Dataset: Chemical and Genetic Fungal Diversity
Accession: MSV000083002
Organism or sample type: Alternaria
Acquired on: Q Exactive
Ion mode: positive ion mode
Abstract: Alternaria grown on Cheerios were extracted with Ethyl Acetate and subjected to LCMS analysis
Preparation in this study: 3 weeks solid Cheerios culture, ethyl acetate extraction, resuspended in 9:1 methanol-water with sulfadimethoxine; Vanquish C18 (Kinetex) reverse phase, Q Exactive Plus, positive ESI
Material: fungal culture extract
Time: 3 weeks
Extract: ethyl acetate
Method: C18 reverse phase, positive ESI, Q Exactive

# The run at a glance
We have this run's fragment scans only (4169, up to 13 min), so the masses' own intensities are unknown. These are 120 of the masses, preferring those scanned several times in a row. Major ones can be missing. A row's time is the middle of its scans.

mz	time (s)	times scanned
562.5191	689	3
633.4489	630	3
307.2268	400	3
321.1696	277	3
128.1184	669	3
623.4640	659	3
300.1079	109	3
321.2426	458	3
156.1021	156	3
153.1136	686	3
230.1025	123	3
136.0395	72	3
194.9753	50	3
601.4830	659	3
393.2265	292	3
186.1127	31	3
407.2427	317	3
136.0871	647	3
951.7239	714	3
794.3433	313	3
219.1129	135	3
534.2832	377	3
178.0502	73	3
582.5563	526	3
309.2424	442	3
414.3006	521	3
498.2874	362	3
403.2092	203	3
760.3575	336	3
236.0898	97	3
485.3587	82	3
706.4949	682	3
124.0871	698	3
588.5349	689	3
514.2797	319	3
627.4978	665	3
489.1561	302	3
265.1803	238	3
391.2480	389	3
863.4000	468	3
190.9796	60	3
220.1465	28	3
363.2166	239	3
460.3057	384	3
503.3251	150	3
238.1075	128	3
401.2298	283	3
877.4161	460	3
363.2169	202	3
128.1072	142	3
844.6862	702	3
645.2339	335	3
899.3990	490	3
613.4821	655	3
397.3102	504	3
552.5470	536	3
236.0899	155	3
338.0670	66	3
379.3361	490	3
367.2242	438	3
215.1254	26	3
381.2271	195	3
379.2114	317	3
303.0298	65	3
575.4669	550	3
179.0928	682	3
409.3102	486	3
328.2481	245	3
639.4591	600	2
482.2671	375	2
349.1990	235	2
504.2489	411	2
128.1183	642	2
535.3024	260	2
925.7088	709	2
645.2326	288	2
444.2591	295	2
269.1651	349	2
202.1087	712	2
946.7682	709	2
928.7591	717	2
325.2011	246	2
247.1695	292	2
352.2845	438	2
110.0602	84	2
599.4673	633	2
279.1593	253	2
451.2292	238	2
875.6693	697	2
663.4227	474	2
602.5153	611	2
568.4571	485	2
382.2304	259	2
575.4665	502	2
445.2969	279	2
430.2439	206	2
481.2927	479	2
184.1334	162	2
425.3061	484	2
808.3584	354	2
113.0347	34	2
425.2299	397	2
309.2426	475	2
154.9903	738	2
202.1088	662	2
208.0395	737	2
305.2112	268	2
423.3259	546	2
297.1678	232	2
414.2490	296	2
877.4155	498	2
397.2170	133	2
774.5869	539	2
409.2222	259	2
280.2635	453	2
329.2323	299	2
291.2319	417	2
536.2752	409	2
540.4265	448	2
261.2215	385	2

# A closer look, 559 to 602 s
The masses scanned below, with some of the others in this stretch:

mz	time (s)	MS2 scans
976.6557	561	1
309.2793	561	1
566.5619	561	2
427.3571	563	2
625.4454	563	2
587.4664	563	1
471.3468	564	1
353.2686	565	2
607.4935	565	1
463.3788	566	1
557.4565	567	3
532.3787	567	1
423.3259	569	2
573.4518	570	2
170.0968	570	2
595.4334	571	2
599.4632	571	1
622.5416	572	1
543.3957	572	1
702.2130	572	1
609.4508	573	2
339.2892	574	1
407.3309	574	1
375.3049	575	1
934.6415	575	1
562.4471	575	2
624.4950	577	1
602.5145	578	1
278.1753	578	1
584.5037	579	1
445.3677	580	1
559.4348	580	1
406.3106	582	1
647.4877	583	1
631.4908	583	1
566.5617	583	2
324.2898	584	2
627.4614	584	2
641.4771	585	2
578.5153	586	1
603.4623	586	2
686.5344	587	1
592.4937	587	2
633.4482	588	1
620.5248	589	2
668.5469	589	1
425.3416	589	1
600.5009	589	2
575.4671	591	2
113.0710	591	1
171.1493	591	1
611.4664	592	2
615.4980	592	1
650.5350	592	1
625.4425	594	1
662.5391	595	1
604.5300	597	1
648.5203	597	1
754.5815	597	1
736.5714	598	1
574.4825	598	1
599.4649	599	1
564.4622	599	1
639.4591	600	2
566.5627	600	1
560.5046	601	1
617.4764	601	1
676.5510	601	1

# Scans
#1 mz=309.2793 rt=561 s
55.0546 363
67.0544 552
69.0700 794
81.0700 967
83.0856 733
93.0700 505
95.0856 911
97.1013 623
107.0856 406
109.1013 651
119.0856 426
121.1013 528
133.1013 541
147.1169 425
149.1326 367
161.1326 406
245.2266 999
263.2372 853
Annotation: Ion formula C20H37O2+; adduct and structure open. Likely class: Fatty Acyls.
Peak assignments: 55.0546 = C4H7+; 67.0544 = C5H7+; 69.0700 = C5H9+; 81.0700 = C6H9+; 83.0856 = C6H11+; 93.0700 = C7H9+; 95.0856 = C7H11+; 97.1013 = C7H13+; 107.0856 = C8H11+; 109.1013 = C8H13+; 119.0856 = C9H11+; 133.1013 = C10H13+; 147.1169 = C11H15+; 149.1326 = C11H17+ (loss of C9H20O2); 161.1326 = C12H17+; 245.2266 = C18H29+; 263.2372 = C18H31O+ (loss of C2H6O)

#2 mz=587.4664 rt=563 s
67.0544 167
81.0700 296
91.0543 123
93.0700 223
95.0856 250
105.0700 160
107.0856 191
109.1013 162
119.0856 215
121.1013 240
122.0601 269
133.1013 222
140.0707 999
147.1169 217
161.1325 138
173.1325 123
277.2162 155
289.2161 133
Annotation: By mass alone: 173.1325 C13H17+, 161.1325 C12H17+, 147.1169 C11H15+, 140.0707 C7H10NO2+, 133.1013 C10H13+, 122.0601 C7H8NO+, 119.0856 C9H11+, 109.1013 C8H13+, 107.0856 C8H11+, 105.0700 C8H9+, 95.0856 C7H11+, 93.0700 C7H9+, 91.0543 C7H7+, 81.0700 C6H9+, 67.0544 C5H7+. No confident formula. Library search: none.

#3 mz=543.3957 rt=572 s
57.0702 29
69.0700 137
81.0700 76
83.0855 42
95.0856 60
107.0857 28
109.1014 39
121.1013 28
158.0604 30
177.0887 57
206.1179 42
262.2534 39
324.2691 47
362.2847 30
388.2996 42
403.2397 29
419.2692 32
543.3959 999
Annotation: Formula candidates: C36H51N2O2+, score 0.50. If right, neutral C36H50N2O2, [M+H]+. If C36H51N2O2+: fragments: 419.2692 C27H35N2O2+, 403.2397 C26H31N2O2+, 388.2996 C28H38N+, 362.2847 C26H36N+, 324.2691 C23H34N+, 262.2534 C18H32N+, 206.1179 C12H16NO2+, 158.0604 C10H8NO+, 109.1014 C8H13+, 107.0857 C8H11+, 95.0856 C7H11+, 83.0855 C6H11+, 81.0700 C6H9+, 69.0700 C5H9+, 57.0702 C4H9+. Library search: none.

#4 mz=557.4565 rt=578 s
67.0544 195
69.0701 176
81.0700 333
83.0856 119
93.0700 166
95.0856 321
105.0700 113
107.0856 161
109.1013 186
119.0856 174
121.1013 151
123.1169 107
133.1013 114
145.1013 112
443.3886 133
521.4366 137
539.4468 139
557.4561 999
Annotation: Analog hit: DG 36:6 | [M+H]+ | delta -56.0262 | -C3H4O. 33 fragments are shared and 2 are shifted. Likely C36H60O4, observed as [M+H]+. The link is tentative.
Peak assignments: 67.0544 = C5H7+; 69.0701 = C5H9+; 81.0700 = C6H9+; 83.0856 = C6H11+; 93.0700 = C7H9+; 95.0856 = C7H11+; 105.0700 = C8H9+; 107.0856 = C8H11+; 109.1013 = C8H13+; 119.0856 = C9H11+; 123.1169 = C9H15+; 133.1013 = C10H13+; 145.1013 = C11H13+; 557.4561 = C36H61O4+ precursor

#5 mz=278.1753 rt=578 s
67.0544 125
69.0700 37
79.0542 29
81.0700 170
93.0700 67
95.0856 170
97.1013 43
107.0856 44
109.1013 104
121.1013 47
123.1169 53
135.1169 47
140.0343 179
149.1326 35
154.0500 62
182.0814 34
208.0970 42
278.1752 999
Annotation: C16H24NO3+; most likely C16H23NO3 as [M+H]+. No structure assigned.
Structure candidates for C16H23NO3 [M+H]+, most likely first: Cordypyridone B, C=CC1(C)CC(C)CC(C)C1c1c(O)ccn(O)c1=O, p=0.18; CC1CC(C)C2c3c(ccn(O)c3=O)OC(C)C2(C)C1, p=0.08; Asperpyridone A, COn1ccc2c(c1=O)C1C(C)CC(C)CC1C(C)O2, p=0.04; Hypocrellutin A, CC1CC(C)C2c3c(ccn(O)c3=O)OC(C)(C1)C2C, p=0.04; Methyl pyridoxatin, C=CC1CC(C)CC(C)C1c1c(O)ccn(OC)c1=O, p=0.03; none of these, p=0.63
Peak assignments: 67.0544 = C5H7+; 69.0700 = C5H9+; 79.0542 = C6H7+ (loss of C10H17NO3); 81.0700 = C6H9+ (loss of C10H15NO3); 93.0700 = C7H9+ (loss of C9H15NO3); 95.0856 = C7H11+ (loss of C9H13NO3); 97.1013 = C7H13+ (loss of C9H11NO3); 107.0856 = C8H11+ (loss of C8H13NO3); 109.1013 = C8H13+ (loss of C8H11NO3); 123.1169 = C9H15+ (loss of C7H9NO3); 135.1169 = C10H15+ (loss of C6H9NO3); 140.0343 = C6H6NO3+ (loss of C10H18); 149.1326 = C11H17+ (loss of C5H7NO3); 154.0500 = C7H8NO3+ (loss of C9H16); 182.0814 = C9H12NO3+ (loss of C7H12); 208.0970 = C11H14NO3+ (loss of C5H10); 278.1752 = C16H24NO3+ precursor

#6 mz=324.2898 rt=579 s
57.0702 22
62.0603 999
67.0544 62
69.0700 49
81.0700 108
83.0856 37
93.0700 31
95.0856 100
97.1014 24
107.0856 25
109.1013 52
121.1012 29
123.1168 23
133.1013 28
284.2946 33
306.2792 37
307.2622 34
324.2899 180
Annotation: Ion formula C20H38NO2+; adduct and structure open. Likely class: Organonitrogen compounds.
Peak assignments: 62.0603 = C2H8NO+; 67.0544 = C5H7+; 69.0700 = C5H9+; 81.0700 = C6H9+; 95.0856 = C7H11+; 109.1013 = C8H13+; 324.2899 = C20H38NO2+ precursor

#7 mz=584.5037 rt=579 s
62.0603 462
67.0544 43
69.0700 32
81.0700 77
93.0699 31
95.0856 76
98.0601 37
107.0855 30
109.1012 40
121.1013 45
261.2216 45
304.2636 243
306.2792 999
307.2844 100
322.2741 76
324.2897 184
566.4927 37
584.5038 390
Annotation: C38H66NO3+; most likely C38H65NO3 as [M+H]+. No structure assigned.
Structure candidates for C38H65NO3 [M+H]+, most likely first: CCC=CCC=CCC=CCCCCCCCC(=O)OCCNC(=O)CCCCCCCC=CCC=CCCCCC (in silico), p=0.10; CCC=CCC=CCC=CCCCCCCCC(=O)N(CCO)C(=O)CCCCCCCC=CCC=CCCCCC (in silico), p=0.05; none of these, p=0.85
Peak assignments: 62.0603 = C2H8NO+; 67.0544 = C5H7+; 81.0700 = C6H9+; 95.0856 = C7H11+; 261.2216 = C18H29O+; 304.2636 = C20H34NO+; 306.2792 = C20H36NO+; 322.2741 = C20H36NO2+; 324.2897 = C20H38NO2+; 584.5038 = C38H66NO3+ precursor

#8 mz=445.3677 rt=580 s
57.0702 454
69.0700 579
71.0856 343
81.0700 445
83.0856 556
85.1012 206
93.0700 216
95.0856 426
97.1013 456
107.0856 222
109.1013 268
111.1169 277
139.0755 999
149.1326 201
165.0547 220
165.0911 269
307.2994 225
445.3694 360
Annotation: Ion formula C29H49O3+; adduct and structure open.
Structure candidates for C29H48O3 [M+H]+, most likely first: Cc1c(C)c2c(c(C=O)c1O)CCC(C)(CCCC(C)CCCC(C)CCCC(C)C)O2, p=0.08; CC(=CCC1=C(C)C(=O)C2(C)OC2(C)C1=O)CCCC(C)CCCC(C)CCCC(C)C, p=0.04; none of these, p=0.88
Peak assignments: 57.0702 = C4H9+; 69.0700 = C5H9+; 71.0856 = C5H11+; 81.0700 = C6H9+; 83.0856 = C6H11+; 85.1012 = C6H13+; 93.0700 = C7H9+; 95.0856 = C7H11+; 97.1013 = C7H13+; 107.0856 = C8H11+; 109.1013 = C8H13+; 111.1169 = C8H15+; 139.0755 = C8H11O2+; 149.1326 = C11H17+; 165.0547 = C9H9O3+; 165.0911 = C10H13O2+; 307.2994 = C21H39O+ (loss of C8H10O2); 445.3694 = C29H49O3+ precursor

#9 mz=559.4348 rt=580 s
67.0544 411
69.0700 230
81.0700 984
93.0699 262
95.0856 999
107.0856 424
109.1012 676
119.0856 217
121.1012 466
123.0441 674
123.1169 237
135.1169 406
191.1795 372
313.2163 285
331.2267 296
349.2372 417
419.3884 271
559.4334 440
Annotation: Ion formula C35H59O5+; adduct and structure open.
Peak assignments: 67.0544 = C5H7+; 69.0700 = C5H9+; 81.0700 = C6H9+; 93.0699 = C7H9+; 95.0856 = C7H11+; 107.0856 = C8H11+; 109.1012 = C8H13+; 119.0856 = C9H11+; 123.0441 = C7H7O2+; 123.1169 = C9H15+; 135.1169 = C10H15+; 191.1795 = C14H23+; 313.2163 = C21H29O2+; 331.2267 = C21H31O3+; 349.2372 = C21H33O4+; 419.3884 = C28H51O2+ (loss of C7H8O3); 559.4334 = C35H59O5+ precursor

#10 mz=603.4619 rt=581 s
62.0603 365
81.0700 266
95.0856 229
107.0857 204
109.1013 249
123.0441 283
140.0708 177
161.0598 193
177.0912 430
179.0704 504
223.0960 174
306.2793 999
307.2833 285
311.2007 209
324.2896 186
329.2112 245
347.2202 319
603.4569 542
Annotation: By mass alone: 140.0708 C7H10NO2+, 123.0441 C7H7O2+, 109.1013 C8H13+, 107.0857 C8H11+, 95.0856 C7H11+, 81.0700 C6H9+, 62.0603 C2H8NO+. No confident formula. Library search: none.

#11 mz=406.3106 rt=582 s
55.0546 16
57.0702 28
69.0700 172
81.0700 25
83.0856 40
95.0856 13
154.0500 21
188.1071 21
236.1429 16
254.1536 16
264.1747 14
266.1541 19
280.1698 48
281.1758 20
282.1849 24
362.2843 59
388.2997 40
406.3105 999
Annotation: C28H40NO+ fits the precursor's mass; [M+H]+ of C28H39NO. Structure not assigned.
Peak assignments: 55.0546 = C4H7+; 57.0702 = C4H9+; 69.0700 = C5H9+; 81.0700 = C6H9+; 83.0856 = C6H11+; 95.0856 = C7H11+; 188.1071 = C12H14NO+; 236.1429 = C17H18N+ (loss of C11H22O); 254.1536 = C17H20NO+ (loss of C11H20); 264.1747 = C19H22N+ (loss of C9H18O); 266.1541 = C18H20NO+ (loss of C10H20); 280.1698 = C19H22NO+ (loss of C9H18); 282.1849 = C19H24NO+ (loss of C9H16); 362.2843 = C26H36N+ (loss of C2H4O); 388.2997 = C28H38N+ (loss of H2O); 406.3105 = C28H40NO+ precursor

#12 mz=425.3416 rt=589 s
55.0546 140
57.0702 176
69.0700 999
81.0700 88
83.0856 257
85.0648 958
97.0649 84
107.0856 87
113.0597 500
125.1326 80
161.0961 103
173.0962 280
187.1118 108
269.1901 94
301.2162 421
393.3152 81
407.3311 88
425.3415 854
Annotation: C29H45O2+; most likely C29H44O2 as [M+H]+. No structure assigned. Likely class: Steroids and steroid derivatives.
Peak assignments: 55.0546 = C4H7+; 57.0702 = C4H9+; 69.0700 = C5H9+; 81.0700 = C6H9+; 83.0856 = C6H11+; 85.0648 = C5H9O+; 97.0649 = C6H9O+; 107.0856 = C8H11+; 113.0597 = C6H9O2+; 125.1326 = C9H17+; 161.0961 = C11H13O+; 173.0962 = C12H13O+; 187.1118 = C13H15O+; 269.1901 = C19H25O+ (loss of C10H20O); 301.2162 = C20H29O2+ (loss of C9H16); 393.3152 = C28H41O+ (loss of CH4O); 407.3311 = C29H43O+ (loss of H2O); 425.3415 = C29H45O2+ precursor

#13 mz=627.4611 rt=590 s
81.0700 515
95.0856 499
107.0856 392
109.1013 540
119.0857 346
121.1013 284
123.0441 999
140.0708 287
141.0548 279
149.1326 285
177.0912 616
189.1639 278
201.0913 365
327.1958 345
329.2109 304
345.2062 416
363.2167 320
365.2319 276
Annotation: Tentative composition C37H64NaO6+. Another ion of the same compound would help confirm this.
Peak assignments: 81.0700 = C6H9+; 95.0856 = C7H11+; 107.0856 = C8H11+; 109.1013 = C8H13+; 119.0857 = C9H11+; 123.0441 = C7H7O2+; 141.0548 = C7H9O3+; 149.1326 = C11H17+; 177.0912 = C11H13O2+; 189.1639 = C14H21+; 201.0913 = C13H13O2+; 327.1958 = C21H27O3+; 329.2109 = C21H29O3+; 345.2062 = C21H29O4+; 363.2167 = C21H31O5+; 365.2319 = C21H33O5+

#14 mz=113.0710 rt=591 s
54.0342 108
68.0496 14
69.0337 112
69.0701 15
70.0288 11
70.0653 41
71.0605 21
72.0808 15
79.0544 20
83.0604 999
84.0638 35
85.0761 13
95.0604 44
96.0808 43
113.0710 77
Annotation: Ion formula C5H9N2O+; adduct and structure open.
Peak assignments: 54.0342 = C3H4N+ (loss of C2H5NO); 69.0337 = C4H5O+ (loss of CH4N2); 70.0653 = C4H8N+ (loss of HNCO); 83.0604 = C4H7N2+ (loss of CH2O); 95.0604 = C5H7N2+ (loss of H2O); 113.0710 = C5H9N2O+ precursor

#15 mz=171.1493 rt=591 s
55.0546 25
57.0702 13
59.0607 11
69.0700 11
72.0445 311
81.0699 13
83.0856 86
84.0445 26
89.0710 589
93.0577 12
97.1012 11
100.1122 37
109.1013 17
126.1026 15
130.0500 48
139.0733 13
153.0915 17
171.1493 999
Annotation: C9H19N2O+; most likely C9H18N2O as [M+H]+. No structure assigned.
Structure candidates for C9H18N2O [M+H]+, most likely first: 3-Cyclohexyl-1,1-dimethylurea, CN(C)C(=O)NC1CCCCC1, p=0.14; none of these, p=0.86
Peak assignments: 55.0546 = C4H7+ (loss of C5H12N2O); 72.0445 = C3H6NO+ (loss of C6H13N); 83.0856 = C6H11+ (loss of C3H8N2O); 84.0445 = C4H6NO+ (loss of C5H13N); 89.0710 = C3H9N2O+ (loss of C6H10); 100.1122 = C6H14N+ (loss of C3H5NO); 171.1493 = C9H19N2O+ precursor

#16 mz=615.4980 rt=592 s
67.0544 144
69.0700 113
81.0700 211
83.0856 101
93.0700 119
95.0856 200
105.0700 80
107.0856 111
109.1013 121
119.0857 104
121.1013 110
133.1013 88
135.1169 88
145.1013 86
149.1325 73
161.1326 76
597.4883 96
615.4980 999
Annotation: Ion formula C39H67O5+; adduct and structure open. Likely class: Glycerolipids.
Peak assignments: 67.0544 = C5H7+; 69.0700 = C5H9+; 81.0700 = C6H9+; 83.0856 = C6H11+; 93.0700 = C7H9+; 95.0856 = C7H11+; 105.0700 = C8H9+; 107.0856 = C8H11+; 109.1013 = C8H13+; 119.0857 = C9H11+; 133.1013 = C10H13+; 135.1169 = C10H15+; 145.1013 = C11H13+; 149.1325 = C11H17+; 161.1326 = C12H17+; 597.4883 = C39H65O4+ (loss of H2O); 615.4980 = C39H67O5+ precursor

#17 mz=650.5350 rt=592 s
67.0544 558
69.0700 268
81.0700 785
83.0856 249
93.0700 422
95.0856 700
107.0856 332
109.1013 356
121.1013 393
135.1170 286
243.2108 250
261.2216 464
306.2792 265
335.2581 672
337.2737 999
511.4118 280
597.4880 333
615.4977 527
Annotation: Ion formula C39H72NO6+; adduct and structure open. Likely class: Glycerolipids.
Peak assignments: 67.0544 = C5H7+; 69.0700 = C5H9+; 81.0700 = C6H9+; 83.0856 = C6H11+; 93.0700 = C7H9+; 95.0856 = C7H11+; 107.0856 = C8H11+; 109.1013 = C8H13+; 135.1170 = C10H15+; 243.2108 = C18H27+; 261.2216 = C18H29O+; 306.2792 = C20H36NO+; 335.2581 = C21H35O3+; 337.2737 = C21H37O3+; 597.4880 = C39H65O4+ (loss of 2 H2O + NH3); 615.4977 = C39H67O5+ (loss of H2O + NH3)

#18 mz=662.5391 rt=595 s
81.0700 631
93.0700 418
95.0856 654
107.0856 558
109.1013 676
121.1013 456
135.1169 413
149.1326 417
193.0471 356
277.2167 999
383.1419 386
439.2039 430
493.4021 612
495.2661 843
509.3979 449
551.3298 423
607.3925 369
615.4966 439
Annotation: By mass alone: 149.1326 C11H17+, 135.1169 C10H15+, 109.1013 C8H13+, 107.0856 C8H11+, 95.0856 C7H11+, 93.0700 C7H9+, 81.0700 C6H9+. No confident formula. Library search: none.

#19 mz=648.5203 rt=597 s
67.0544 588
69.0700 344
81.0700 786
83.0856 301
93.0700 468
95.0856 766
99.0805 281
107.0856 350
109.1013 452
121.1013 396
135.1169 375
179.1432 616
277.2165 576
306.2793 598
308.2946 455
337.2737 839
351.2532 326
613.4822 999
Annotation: Ion formula C39H70NO6+; adduct and structure open.
Peak assignments: 67.0544 = C5H7+; 69.0700 = C5H9+; 81.0700 = C6H9+; 83.0856 = C6H11+; 93.0700 = C7H9+; 95.0856 = C7H11+; 99.0805 = C6H11O+; 107.0856 = C8H11+; 109.1013 = C8H13+; 135.1169 = C10H15+; 179.1432 = C12H19O+; 277.2165 = C18H29O2+; 306.2793 = C20H36NO+; 308.2946 = C20H38NO+; 337.2737 = C21H37O3+; 351.2532 = C21H35O4+; 613.4822 = C39H65O5+ (loss of H2O + NH3)

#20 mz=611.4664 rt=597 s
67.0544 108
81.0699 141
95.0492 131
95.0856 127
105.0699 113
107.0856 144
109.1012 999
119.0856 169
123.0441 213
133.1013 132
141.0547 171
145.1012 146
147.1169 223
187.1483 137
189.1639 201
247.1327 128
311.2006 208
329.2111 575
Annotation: Tentative composition C39H63O5+. Another ion of the same compound would help confirm this.
Peak assignments: 67.0544 = C5H7+; 81.0699 = C6H9+; 95.0492 = C6H7O+; 95.0856 = C7H11+; 105.0699 = C8H9+; 107.0856 = C8H11+; 109.1012 = C8H13+; 119.0856 = C9H11+; 123.0441 = C7H7O2+; 133.1013 = C10H13+; 141.0547 = C7H9O3+; 145.1012 = C11H13+; 147.1169 = C11H15+; 187.1483 = C14H19+; 189.1639 = C14H21+; 247.1327 = C15H19O3+; 311.2006 = C21H27O2+; 329.2111 = C21H29O3+

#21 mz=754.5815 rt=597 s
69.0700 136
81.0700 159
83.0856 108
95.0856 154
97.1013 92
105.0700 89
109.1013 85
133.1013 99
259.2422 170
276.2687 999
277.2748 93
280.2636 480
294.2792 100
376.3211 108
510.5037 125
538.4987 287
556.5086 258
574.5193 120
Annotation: C43H80NO9+; most likely C43H79NO9 as [M+H]+. No structure assigned.
Peak assignments: 69.0700 = C5H9+; 81.0700 = C6H9+; 83.0856 = C6H11+; 95.0856 = C7H11+; 97.1013 = C7H13+; 105.0700 = C8H9+; 109.1013 = C8H13+; 133.1013 = C10H13+; 259.2422 = C19H31+; 276.2687 = C19H34N+; 280.2636 = C18H34NO+; 294.2792 = C19H36NO+; 376.3211 = C24H42NO2+; 510.5037 = C36H64N+; 556.5086 = C37H66NO2+ (loss of C6H14O7); 574.5193 = C37H68NO3+ (loss of C6H12O6)

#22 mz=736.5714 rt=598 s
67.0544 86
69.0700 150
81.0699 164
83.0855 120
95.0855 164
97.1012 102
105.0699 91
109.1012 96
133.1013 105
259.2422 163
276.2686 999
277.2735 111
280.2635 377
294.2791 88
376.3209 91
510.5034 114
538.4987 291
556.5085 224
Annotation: Appears at about the same time as scan 21, and together they fit one molecule, C43H79NO9, as [M+H]+ there and [M+H-H2O]+ here. The ion is then C43H78NO8+.
Peak assignments: 67.0544 = C5H7+; 69.0700 = C5H9+; 81.0699 = C6H9+; 83.0855 = C6H11+; 95.0855 = C7H11+; 97.1012 = C7H13+; 105.0699 = C8H9+; 109.1012 = C8H13+; 133.1013 = C10H13+; 259.2422 = C19H31+; 276.2686 = C19H34N+; 280.2635 = C18H34NO+; 294.2791 = C19H36NO+; 376.3209 = C24H42NO2+; 510.5034 = C36H64N+; 538.4987 = C37H64NO+ (loss of C6H14O7); 556.5085 = C37H66NO2+ (loss of C6H12O6)

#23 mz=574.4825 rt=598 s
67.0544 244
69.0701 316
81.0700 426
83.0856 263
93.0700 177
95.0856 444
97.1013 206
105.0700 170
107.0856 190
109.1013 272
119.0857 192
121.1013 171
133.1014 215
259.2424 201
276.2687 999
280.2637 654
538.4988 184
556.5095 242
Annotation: Tentative composition C36H64NO4+. Another ion of the same compound would help confirm this.
Peak assignments: 67.0544 = C5H7+; 69.0701 = C5H9+; 81.0700 = C6H9+; 83.0856 = C6H11+; 93.0700 = C7H9+; 95.0856 = C7H11+; 97.1013 = C7H13+; 105.0700 = C8H9+; 107.0856 = C8H11+; 109.1013 = C8H13+; 119.0857 = C9H11+; 133.1014 = C10H13+; 259.2424 = C19H31+; 276.2687 = C19H34N+; 280.2637 = C18H34NO+

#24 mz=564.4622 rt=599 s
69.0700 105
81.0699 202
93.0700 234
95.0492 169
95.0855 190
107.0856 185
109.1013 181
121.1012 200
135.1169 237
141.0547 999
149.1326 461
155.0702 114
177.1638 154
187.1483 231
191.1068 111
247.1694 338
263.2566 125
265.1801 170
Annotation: Tentative composition C34H62NO5+. Another ion of the same compound would help confirm this.
Peak assignments: 69.0700 = C5H9+; 81.0699 = C6H9+; 93.0700 = C7H9+; 95.0492 = C6H7O+; 95.0855 = C7H11+; 107.0856 = C8H11+; 109.1013 = C8H13+; 135.1169 = C10H15+; 141.0547 = C7H9O3+; 149.1326 = C11H17+; 155.0702 = C8H11O3+; 177.1638 = C13H21+; 187.1483 = C14H19+; 191.1068 = C12H15O2+; 247.1694 = C16H23O2+; 265.1801 = C16H25O3+

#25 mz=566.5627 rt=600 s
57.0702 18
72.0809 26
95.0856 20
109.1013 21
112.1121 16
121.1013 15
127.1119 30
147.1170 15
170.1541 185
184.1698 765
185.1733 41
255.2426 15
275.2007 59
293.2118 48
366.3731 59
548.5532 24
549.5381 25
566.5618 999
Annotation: C35H72N3O2+; most likely C35H71N3O2 as [M+H]+. No structure assigned. Likely class: Fatty Acyls.
Structure candidates for C35H71N3O2 [M+H]+, most likely first: CCCCCCCCCCCCCCCCCCCC(=O)NCCCCNCCCNC(=O)CCCCCCC (in silico), p=0.14; none of these, p=0.86
Peak assignments: 170.1541 = C10H20NO+; 184.1698 = C11H22NO+; 275.2007 = C18H27O2+; 366.3731 = C24H48NO+; 566.5618 = C35H72N3O2+ precursor

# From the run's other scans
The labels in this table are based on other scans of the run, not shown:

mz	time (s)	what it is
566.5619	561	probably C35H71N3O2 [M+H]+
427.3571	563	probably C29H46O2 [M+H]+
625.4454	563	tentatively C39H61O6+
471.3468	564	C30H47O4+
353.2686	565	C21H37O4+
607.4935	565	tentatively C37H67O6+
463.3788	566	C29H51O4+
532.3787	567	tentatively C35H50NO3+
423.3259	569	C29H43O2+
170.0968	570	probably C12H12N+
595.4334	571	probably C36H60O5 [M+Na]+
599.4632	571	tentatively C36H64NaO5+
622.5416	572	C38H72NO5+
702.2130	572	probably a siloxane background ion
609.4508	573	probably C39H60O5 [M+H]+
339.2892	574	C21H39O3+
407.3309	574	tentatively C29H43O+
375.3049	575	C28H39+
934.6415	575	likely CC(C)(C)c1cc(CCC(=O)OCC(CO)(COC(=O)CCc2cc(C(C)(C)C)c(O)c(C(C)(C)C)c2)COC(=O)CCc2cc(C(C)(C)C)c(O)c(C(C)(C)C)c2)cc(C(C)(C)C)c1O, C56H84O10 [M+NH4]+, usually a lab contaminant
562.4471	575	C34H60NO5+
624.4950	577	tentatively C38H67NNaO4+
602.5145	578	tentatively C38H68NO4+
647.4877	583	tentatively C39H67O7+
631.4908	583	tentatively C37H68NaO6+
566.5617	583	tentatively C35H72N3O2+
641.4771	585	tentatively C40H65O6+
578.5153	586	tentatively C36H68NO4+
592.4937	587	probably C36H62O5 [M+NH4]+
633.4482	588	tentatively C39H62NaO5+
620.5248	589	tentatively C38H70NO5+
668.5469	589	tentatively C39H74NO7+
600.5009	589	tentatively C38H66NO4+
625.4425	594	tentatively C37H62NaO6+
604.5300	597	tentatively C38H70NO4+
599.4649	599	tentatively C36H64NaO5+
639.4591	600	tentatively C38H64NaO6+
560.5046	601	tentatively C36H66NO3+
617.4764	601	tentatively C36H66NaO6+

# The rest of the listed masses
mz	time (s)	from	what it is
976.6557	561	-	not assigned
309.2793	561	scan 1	C20H37O2+
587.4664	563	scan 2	not assigned
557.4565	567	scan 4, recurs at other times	probably C36H60O4 [M+H]+ (perhaps background, or a peak's tail)
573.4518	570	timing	probably [M+H]+ of the molecule that gives 595.4334 (C36H60O5)
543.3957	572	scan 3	not assigned
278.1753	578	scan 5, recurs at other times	probably C16H23NO3 [M+H]+ (perhaps background, or a peak's tail)
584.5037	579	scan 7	probably C38H65NO3 [M+H]+
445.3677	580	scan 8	C29H49O3+
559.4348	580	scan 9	C35H59O5+
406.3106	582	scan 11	probably C28H39NO [M+H]+
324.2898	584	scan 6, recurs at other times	C20H38NO2+ (perhaps background, or a peak's tail)
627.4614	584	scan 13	tentatively C37H64NaO6+
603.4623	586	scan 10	not assigned
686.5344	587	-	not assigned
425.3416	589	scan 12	probably C29H44O2 [M+H]+
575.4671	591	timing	probably [M+H]+ of the molecule that gives 592.4937 (C36H62O5)
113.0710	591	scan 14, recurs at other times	C5H9N2O+ (perhaps background, or a peak's tail)
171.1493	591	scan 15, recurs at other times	probably C9H18N2O [M+H]+ (perhaps background, or a peak's tail)
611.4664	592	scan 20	tentatively C39H63O5+
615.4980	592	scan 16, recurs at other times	C39H67O5+ (perhaps background, or a peak's tail)
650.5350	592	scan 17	C39H72NO6+
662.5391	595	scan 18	not assigned
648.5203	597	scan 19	C39H70NO6+
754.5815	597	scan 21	probably C43H79NO9 [M+H]+
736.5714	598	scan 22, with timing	probably [M+H-H2O]+ of the molecule that gives 754.5815 (C43H79NO9)
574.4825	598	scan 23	tentatively C36H64NO4+
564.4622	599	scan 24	tentatively C34H62NO5+
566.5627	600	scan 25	probably C35H71N3O2 [M+H]+
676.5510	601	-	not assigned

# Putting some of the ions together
- At 571 s, 2 masses probably come from one molecule, C36H60O5: 595.4334 [M+Na]+ and 573.4518 [M+H]+.
- At 587 s, 2 masses probably come from one molecule, C36H62O5: 592.4937 [M+NH4]+ and 575.4671 [M+H]+.
- At 597 s, 2 masses probably come from one molecule, C43H79NO9: 754.5815 [M+H]+ and 736.5714 [M+H-H2O]+.